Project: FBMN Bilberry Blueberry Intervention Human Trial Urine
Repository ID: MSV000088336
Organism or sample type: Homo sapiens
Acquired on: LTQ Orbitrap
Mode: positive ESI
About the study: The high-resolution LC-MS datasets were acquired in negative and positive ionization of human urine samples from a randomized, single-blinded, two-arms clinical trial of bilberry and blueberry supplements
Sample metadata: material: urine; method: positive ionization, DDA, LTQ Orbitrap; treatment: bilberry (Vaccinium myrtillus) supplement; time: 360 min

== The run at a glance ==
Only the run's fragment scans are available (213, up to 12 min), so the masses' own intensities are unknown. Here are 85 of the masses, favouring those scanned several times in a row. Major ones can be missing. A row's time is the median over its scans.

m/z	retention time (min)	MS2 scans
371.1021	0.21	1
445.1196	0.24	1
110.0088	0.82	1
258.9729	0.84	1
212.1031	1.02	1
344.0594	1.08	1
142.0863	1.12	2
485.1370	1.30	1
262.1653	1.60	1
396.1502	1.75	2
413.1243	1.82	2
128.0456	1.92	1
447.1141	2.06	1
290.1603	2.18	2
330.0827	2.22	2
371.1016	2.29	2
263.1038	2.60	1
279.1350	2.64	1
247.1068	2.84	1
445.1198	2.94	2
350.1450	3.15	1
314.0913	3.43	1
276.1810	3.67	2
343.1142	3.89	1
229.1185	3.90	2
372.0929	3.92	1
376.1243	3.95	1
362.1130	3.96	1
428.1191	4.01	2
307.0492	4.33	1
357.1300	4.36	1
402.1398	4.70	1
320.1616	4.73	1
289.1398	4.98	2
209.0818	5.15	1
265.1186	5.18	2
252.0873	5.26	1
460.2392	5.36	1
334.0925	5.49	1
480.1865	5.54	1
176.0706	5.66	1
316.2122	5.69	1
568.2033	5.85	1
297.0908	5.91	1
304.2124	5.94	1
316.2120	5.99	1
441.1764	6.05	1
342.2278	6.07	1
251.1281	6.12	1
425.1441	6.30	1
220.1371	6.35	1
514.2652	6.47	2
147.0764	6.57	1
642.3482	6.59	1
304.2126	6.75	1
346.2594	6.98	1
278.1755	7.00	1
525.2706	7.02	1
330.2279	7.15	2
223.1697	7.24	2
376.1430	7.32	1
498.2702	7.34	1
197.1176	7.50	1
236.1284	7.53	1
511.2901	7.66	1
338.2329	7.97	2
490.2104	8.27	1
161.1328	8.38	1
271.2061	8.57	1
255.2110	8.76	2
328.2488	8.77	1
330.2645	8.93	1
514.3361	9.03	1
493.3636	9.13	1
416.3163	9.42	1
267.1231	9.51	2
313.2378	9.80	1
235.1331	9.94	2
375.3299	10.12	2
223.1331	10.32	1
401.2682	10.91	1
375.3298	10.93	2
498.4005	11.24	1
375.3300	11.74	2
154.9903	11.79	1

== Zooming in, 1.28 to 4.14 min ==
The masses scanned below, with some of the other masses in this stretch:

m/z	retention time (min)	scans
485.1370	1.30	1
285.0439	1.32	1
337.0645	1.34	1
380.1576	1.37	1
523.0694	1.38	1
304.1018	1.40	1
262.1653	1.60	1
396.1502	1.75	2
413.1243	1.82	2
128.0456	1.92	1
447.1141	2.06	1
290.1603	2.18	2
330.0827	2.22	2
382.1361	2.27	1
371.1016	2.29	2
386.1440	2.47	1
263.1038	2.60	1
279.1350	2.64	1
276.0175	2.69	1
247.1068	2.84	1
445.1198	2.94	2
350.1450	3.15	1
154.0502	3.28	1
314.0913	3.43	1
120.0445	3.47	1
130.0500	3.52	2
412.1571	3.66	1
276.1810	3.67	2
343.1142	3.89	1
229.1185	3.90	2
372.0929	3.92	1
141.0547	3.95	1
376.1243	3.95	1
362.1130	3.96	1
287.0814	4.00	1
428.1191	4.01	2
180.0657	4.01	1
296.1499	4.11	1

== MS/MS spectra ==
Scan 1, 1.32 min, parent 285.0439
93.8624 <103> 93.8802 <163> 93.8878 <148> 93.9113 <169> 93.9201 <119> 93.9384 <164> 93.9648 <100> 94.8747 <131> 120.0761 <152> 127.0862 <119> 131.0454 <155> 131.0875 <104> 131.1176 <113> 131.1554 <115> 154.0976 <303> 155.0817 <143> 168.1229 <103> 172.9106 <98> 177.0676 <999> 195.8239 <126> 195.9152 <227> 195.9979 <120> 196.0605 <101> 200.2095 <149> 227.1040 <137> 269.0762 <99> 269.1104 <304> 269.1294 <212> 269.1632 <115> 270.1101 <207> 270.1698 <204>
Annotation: No formula scored well. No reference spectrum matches.

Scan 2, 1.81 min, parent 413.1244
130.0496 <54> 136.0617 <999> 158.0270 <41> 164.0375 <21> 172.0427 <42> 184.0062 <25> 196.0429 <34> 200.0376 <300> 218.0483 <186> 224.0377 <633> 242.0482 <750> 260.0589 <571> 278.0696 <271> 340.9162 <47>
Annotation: Likely formula C15H20N6O6S ([M+H]+, ion C15H21N6O6S+). Confidence 0.98. Likely class: 5'-deoxyribonucleosides.
Candidates for C15H20N6O6S [M+H]+, with the chance of each:
0.19 CC(=O)NC(CSCC1OC(n2cnc3c(N)ncnc32)C(O)C1O)C(=O)O (in silico)
0.81 other
Annotated peaks:
130.0496 C5H8NO3+
136.0617 C5H6N5+
158.0270 C6H8NO2S+
172.0427 C7H10NO2S+
200.0376 C8H10NO3S+
224.0377 C10H10NO3S+ (C5H11N5O3 lost)
242.0482 C10H12NO4S+ (C5H9N5O2 lost)

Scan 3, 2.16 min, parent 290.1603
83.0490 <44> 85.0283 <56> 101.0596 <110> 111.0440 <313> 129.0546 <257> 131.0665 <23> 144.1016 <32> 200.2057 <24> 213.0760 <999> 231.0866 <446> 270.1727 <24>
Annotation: Ion formula C13H24NO6+; adduct and structure open. Confidence 1.00. Likely class: Fatty Acyls.
Annotated peaks:
83.0490 C5H7O+
85.0283 C4H5O2+
101.0596 C5H9O2+ (C8H15NO4 lost)
111.0440 C6H7O2+ (C7H17NO4 lost)
129.0546 C6H9O3+ (C7H15NO3 lost)
213.0760 C10H13O5+
231.0866 C10H15O6+ (C3H9N lost)

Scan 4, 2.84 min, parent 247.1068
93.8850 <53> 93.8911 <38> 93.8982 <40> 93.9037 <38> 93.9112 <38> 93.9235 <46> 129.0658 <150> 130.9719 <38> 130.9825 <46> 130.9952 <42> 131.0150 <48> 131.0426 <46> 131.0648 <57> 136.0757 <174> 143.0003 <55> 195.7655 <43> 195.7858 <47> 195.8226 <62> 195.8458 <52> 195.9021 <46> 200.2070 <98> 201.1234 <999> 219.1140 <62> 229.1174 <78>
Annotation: No formula scored well. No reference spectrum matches.

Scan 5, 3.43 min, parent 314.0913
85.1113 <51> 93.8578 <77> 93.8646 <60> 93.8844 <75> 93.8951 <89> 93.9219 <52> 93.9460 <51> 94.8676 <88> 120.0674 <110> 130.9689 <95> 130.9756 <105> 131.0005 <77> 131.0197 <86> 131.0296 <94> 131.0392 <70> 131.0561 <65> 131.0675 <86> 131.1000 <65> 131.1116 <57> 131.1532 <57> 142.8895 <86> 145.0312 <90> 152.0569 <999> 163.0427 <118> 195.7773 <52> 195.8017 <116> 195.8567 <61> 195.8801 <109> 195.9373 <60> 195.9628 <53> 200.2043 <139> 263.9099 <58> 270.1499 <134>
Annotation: Best ion formula, uncertain: C11H16N5O4S+. Confidence 0.58.
Candidates for C11H15N5O4S [M+H]+, with the chance of each:
0.20 CSCC1OC(n2c(=O)[nH]c3c(N)ncnc32)C(O)C1O
0.12 CSCC1OC(n2cnc3c(=O)[nH]c(N)nc32)C(O)C1O
0.04 CC1(n2cnc3c(=O)[nH]c(N)nc32)OC(CO)C(O)C1S
0.64 other
Annotated peaks:
120.0674 C7H8N2+•
145.0312 C6H9O2S+ (C5H7N5O2 lost)
152.0569 C5H6N5O+ (C6H10O3S lost)
163.0427 C6H11O3S+ (C5H5N5O lost)

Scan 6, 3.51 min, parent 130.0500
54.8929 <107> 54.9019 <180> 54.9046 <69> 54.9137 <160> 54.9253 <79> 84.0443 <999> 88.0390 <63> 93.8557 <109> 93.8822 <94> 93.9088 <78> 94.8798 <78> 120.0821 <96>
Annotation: Ion formula C5H8NO3+; adduct and structure open. Confidence 1.00. Likely class: Carboxylic acids and derivatives.
Candidates, with the chance of each:
0.10 Pyroglutamic acid, O=C1CCC(C(=O)O)N1 as [M+H]+
0.10 4-hydroxy-2,3-dihydro-1H-pyrrole-2-carboxylic acid, O=C(O)C1CC(O)=CN1 as [M+H]+
0.07 glutamic acid, NC(CCC(=O)O)C(=O)O as [M+H-H2O]+
0.06 1-formylazetidine-2-carboxylic acid, O=CN1CCC1C(=O)O as [M+H]+
0.67 other
Annotated peaks:
84.0443 C4H6NO+ (CH2O2 lost)
88.0390 C3H6NO2+ (C2H2O lost)

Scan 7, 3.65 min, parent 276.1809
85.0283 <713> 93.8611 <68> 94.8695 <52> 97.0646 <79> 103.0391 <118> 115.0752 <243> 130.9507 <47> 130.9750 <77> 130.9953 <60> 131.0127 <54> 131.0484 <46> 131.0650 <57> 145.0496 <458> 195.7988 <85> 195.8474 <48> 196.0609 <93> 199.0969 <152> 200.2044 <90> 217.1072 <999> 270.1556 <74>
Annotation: Ion formula C13H26NO5+; adduct and structure open. Confidence 1.00.
Annotated peaks:
85.0283 C4H5O2+ (C9H21NO3 lost)
97.0646 C6H9O+ (C7H17NO4 lost)
103.0391 C4H7O3+ (C9H19NO2 lost)
115.0752 C6H11O2+ (C7H15NO3 lost)
131.0484 C9H7O+
145.0496 C6H9O4+ (C7H17NO lost)
199.0969 C10H15O4+
217.1072 C10H17O5+ (C3H9N lost)

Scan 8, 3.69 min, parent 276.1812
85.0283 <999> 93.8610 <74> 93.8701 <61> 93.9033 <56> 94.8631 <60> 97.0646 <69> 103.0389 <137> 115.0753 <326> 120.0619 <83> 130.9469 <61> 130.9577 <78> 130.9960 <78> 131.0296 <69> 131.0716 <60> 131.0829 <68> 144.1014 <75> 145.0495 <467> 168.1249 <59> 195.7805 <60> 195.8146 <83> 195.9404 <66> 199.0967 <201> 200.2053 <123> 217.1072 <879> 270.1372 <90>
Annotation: CAR 6:0;O, C13H25NO5, [M+H]+; acylcarnitine by its class-specific fragments.
Annotated peaks:
85.0283 C4H5O2+ (C9H21NO3 lost)
97.0646 C6H9O+ (C7H17NO4 lost)
103.0389 C4H7O3+ (C9H19NO2 lost)
115.0753 C6H11O2+ (C7H15NO3 lost)
144.1014 C7H14NO2+ (C6H12O3 lost)
145.0495 C6H9O4+ (C7H17NO lost)
199.0967 C10H15O4+
217.1072 C10H17O5+ (C3H9N lost)

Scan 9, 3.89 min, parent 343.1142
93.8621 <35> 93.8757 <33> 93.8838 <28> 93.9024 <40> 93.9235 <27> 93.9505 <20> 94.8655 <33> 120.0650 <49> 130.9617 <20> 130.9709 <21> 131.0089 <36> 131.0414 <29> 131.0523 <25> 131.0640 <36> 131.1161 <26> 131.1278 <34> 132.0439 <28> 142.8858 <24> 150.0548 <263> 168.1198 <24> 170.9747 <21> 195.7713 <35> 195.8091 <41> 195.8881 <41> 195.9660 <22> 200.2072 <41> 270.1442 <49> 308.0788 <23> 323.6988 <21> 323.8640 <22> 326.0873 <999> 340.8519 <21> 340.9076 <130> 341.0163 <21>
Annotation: Best ion formula, uncertain: C14H19N2O8+. This scan alone may not settle the call. Confidence 0.86.
Candidates for C14H15NO8 [M+NH4]+, with the chance of each:
0.20 Pancratistatin, O=C1NC2C(O)C(O)C(O)C(O)C2c2cc3c(c(O)c21)OCO3
0.80 other
Annotated peaks:
120.0650 C4H10NO3+
150.0548 C8H8NO2+ (C6H11NO6 lost)
326.0873 C14H16NO8+ (NH3 lost)

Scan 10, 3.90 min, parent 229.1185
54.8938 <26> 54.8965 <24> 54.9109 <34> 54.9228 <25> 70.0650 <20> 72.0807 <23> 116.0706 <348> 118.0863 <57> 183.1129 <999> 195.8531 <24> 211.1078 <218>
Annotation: [M+H]+ of C10H16N2O4; a weak lead is Pyroglutamylvaline, CC(C)C(NC(=O)C1CCC(=O)N1)C(=O)O or something close to it. Confidence 0.51. Likely class: Carboxylic acids and derivatives.
Candidates for C10H16N2O4 [M+H]+, with the chance of each:
0.31 Pyroglutamylvaline, CC(C)C(NC(=O)C1CCC(=O)N1)C(=O)O
0.11 3-(3,6-dioxo-5-propan-2-ylpiperazin-2-yl)propanoic acid, CC(C)C1NC(=O)C(CCC(=O)O)NC1=O
0.58 other
Annotated peaks:
116.0706 C5H10NO2+ (C5H7NO2 lost)
118.0863 C5H12NO2+ (C5H5NO2 lost)
183.1129 C9H15N2O2+ (CH2O2 lost)
211.1078 C10H15N2O3+ (H2O lost)

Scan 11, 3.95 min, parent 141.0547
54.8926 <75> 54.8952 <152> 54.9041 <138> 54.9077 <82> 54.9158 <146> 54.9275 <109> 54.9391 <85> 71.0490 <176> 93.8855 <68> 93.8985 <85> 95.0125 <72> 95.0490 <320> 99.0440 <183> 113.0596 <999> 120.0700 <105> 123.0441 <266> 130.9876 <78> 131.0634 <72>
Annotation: Likely formula C7H8O3 ([M+H]+, ion C7H9O3+). Confidence 0.72.
Annotated peaks:
71.0490 C4H7O+ (C3H2O2 lost)
95.0125 C5H3O2+ (C2H6O lost)
95.0490 C6H7O+ (CH2O2 lost)
99.0440 C5H7O2+ (C2H2O lost)
113.0596 C6H9O2+ (CO lost)
123.0441 C7H7O2+ (H2O lost)

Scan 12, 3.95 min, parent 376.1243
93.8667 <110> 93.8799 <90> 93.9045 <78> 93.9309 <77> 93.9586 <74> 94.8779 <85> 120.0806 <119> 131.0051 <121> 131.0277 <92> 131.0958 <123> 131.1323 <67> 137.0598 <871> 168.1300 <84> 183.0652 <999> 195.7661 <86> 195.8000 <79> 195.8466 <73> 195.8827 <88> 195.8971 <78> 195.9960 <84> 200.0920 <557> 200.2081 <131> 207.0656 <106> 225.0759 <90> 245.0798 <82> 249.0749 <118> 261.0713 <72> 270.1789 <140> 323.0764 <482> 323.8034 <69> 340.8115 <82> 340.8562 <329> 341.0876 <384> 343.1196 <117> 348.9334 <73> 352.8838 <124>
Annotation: Best ion formula, uncertain: C15H22NO10+. This scan alone may not settle the call. Confidence 0.84.
Annotated peaks:
137.0598 C8H9O2+
183.0652 C9H11O4+ (C6H11NO6 lost)
200.0920 C9H14NO4+ (C6H8O6 lost)
207.0656 C11H11O4+ (C4H11NO6 lost)
225.0759 C11H13O5+ (C4H9NO5 lost)
245.0798 C14H13O4+
249.0749 C13H13O5+
323.0764 C15H15O8+ (2 H2O + NH3 lost)

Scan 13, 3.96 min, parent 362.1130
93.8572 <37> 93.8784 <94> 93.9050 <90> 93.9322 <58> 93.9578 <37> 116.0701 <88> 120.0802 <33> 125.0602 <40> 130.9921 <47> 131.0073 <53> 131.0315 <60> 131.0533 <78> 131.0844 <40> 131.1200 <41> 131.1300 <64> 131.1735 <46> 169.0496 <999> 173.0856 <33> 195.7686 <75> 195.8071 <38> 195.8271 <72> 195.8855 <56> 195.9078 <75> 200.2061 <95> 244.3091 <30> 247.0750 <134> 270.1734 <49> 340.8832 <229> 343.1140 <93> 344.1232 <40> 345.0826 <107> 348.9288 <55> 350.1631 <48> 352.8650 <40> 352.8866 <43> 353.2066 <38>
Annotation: Ranked ion formulas (unconfirmed): C20H16N3O4+ 0.42. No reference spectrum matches.

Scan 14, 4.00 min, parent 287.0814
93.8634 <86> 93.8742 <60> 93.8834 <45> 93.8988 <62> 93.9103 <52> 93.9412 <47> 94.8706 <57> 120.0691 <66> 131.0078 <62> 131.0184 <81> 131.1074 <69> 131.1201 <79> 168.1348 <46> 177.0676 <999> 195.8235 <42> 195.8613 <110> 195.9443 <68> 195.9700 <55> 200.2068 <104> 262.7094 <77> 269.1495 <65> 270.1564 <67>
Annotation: [M+H]+ of C9H20O6P2; best candidate, uncertain: CCC1(COP(C)(=O)OC)COP(C)(=O)OC1. This scan alone may not settle the call. Confidence 0.52.
Candidates for C9H20O6P2 [M+H]+, with the chance of each:
0.52 CCC1(COP(C)(=O)OC)COP(C)(=O)OC1
0.48 other
Annotated peaks:
177.0676 C7H14O3P+ (C2H7O3P lost)

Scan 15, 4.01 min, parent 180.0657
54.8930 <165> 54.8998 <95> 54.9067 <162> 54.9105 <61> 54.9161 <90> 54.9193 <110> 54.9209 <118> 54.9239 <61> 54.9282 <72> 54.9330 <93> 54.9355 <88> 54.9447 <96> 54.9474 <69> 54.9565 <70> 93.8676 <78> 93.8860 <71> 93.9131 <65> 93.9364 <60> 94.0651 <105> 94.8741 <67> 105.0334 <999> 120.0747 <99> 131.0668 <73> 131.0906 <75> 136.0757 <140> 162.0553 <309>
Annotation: [M+H]+ of C9H9NO3; probably Hippuric acid, O=C(O)CNC(=O)c1ccccc1 or a near isomer. Confidence 0.72. Likely class: Benzene and substituted derivatives.
Candidates for C9H9NO3 [M+H]+, with the chance of each:
0.35 Hippuric acid, O=C(O)CNC(=O)c1ccccc1
0.65 other
Annotated peaks:
94.0651 C6H8N+ (C3H2O3 lost)
105.0334 C7H5O+ (C2H5NO2 lost)
136.0757 C8H10NO+ (CO2 lost)
162.0553 C9H8NO2+ (H2O lost)

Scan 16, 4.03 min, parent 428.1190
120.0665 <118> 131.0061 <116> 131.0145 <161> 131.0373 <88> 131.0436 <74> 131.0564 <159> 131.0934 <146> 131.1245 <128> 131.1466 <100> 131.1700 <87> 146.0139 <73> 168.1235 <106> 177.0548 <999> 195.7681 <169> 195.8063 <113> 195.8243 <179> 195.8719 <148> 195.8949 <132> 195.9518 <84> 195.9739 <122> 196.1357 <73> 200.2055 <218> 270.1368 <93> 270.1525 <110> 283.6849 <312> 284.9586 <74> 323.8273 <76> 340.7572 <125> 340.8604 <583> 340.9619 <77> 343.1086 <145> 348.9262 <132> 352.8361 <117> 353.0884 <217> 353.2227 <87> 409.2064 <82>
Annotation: Best ion formula, uncertain: C18H22NO11+. This scan alone may not settle the call. Much of the strong signal is not assigned to this ion.

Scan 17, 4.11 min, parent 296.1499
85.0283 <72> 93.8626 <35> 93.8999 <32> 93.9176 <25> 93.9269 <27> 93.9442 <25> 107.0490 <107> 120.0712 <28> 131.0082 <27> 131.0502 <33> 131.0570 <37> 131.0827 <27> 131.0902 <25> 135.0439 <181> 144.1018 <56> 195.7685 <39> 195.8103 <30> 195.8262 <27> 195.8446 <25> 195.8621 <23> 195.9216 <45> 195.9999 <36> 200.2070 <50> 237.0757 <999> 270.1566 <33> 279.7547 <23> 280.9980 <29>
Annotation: Best ion formula, uncertain: C15H22NO5+. This scan alone may not settle the call. Confidence 0.87.
Annotated peaks:
85.0283 C4H5O2+
107.0490 C7H7O+ (C8H15NO4 lost)
135.0439 C8H7O2+ (C7H15NO3 lost)
144.1018 C7H14NO2+ (C8H8O3 lost)
237.0757 C12H13O5+ (C3H9N lost)

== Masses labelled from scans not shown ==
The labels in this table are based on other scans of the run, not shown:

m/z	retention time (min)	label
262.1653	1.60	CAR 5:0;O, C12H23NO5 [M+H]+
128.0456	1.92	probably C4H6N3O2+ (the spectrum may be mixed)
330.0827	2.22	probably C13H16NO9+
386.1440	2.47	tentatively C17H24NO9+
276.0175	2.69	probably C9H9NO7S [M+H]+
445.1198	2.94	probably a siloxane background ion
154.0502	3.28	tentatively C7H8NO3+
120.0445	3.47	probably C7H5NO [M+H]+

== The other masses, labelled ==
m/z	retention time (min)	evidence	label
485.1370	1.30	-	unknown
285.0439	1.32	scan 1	unknown
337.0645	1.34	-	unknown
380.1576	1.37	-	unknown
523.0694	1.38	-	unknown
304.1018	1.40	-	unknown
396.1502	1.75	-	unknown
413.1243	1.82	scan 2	probably C15H20N6O6S [M+H]+
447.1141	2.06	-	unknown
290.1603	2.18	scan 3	C13H24NO6+
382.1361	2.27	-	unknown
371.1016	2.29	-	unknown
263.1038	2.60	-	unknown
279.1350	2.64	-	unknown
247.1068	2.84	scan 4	unknown
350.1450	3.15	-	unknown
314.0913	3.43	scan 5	tentatively C11H16N5O4S+
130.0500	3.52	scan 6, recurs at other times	C5H8NO3+ (perhaps background, or a peak's tail)
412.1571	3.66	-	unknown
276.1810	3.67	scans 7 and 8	CAR 6:0;O, C13H25NO5 [M+H]+
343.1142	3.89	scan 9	tentatively C14H19N2O8+
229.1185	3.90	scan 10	tentatively Pyroglutamylvaline or an isomer, C10H16N2O4 [M+H]+
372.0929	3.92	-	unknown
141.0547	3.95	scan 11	probably C7H8O3 [M+H]+
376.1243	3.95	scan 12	tentatively C15H22NO10+
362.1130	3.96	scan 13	unknown
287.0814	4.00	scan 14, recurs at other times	tentatively CCC1(COP(C)(=O)OC)COP(C)(=O)OC1, C9H20O6P2 [M+H]+, usually a lab contaminant (perhaps background, or a peak's tail)
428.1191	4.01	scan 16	tentatively C18H22NO11+ (the spectrum may be mixed)
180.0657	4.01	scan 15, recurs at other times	likely Hippuric acid or an isomer, C9H9NO3 [M+H]+ (perhaps background, or a peak's tail)
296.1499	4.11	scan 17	tentatively C15H22NO5+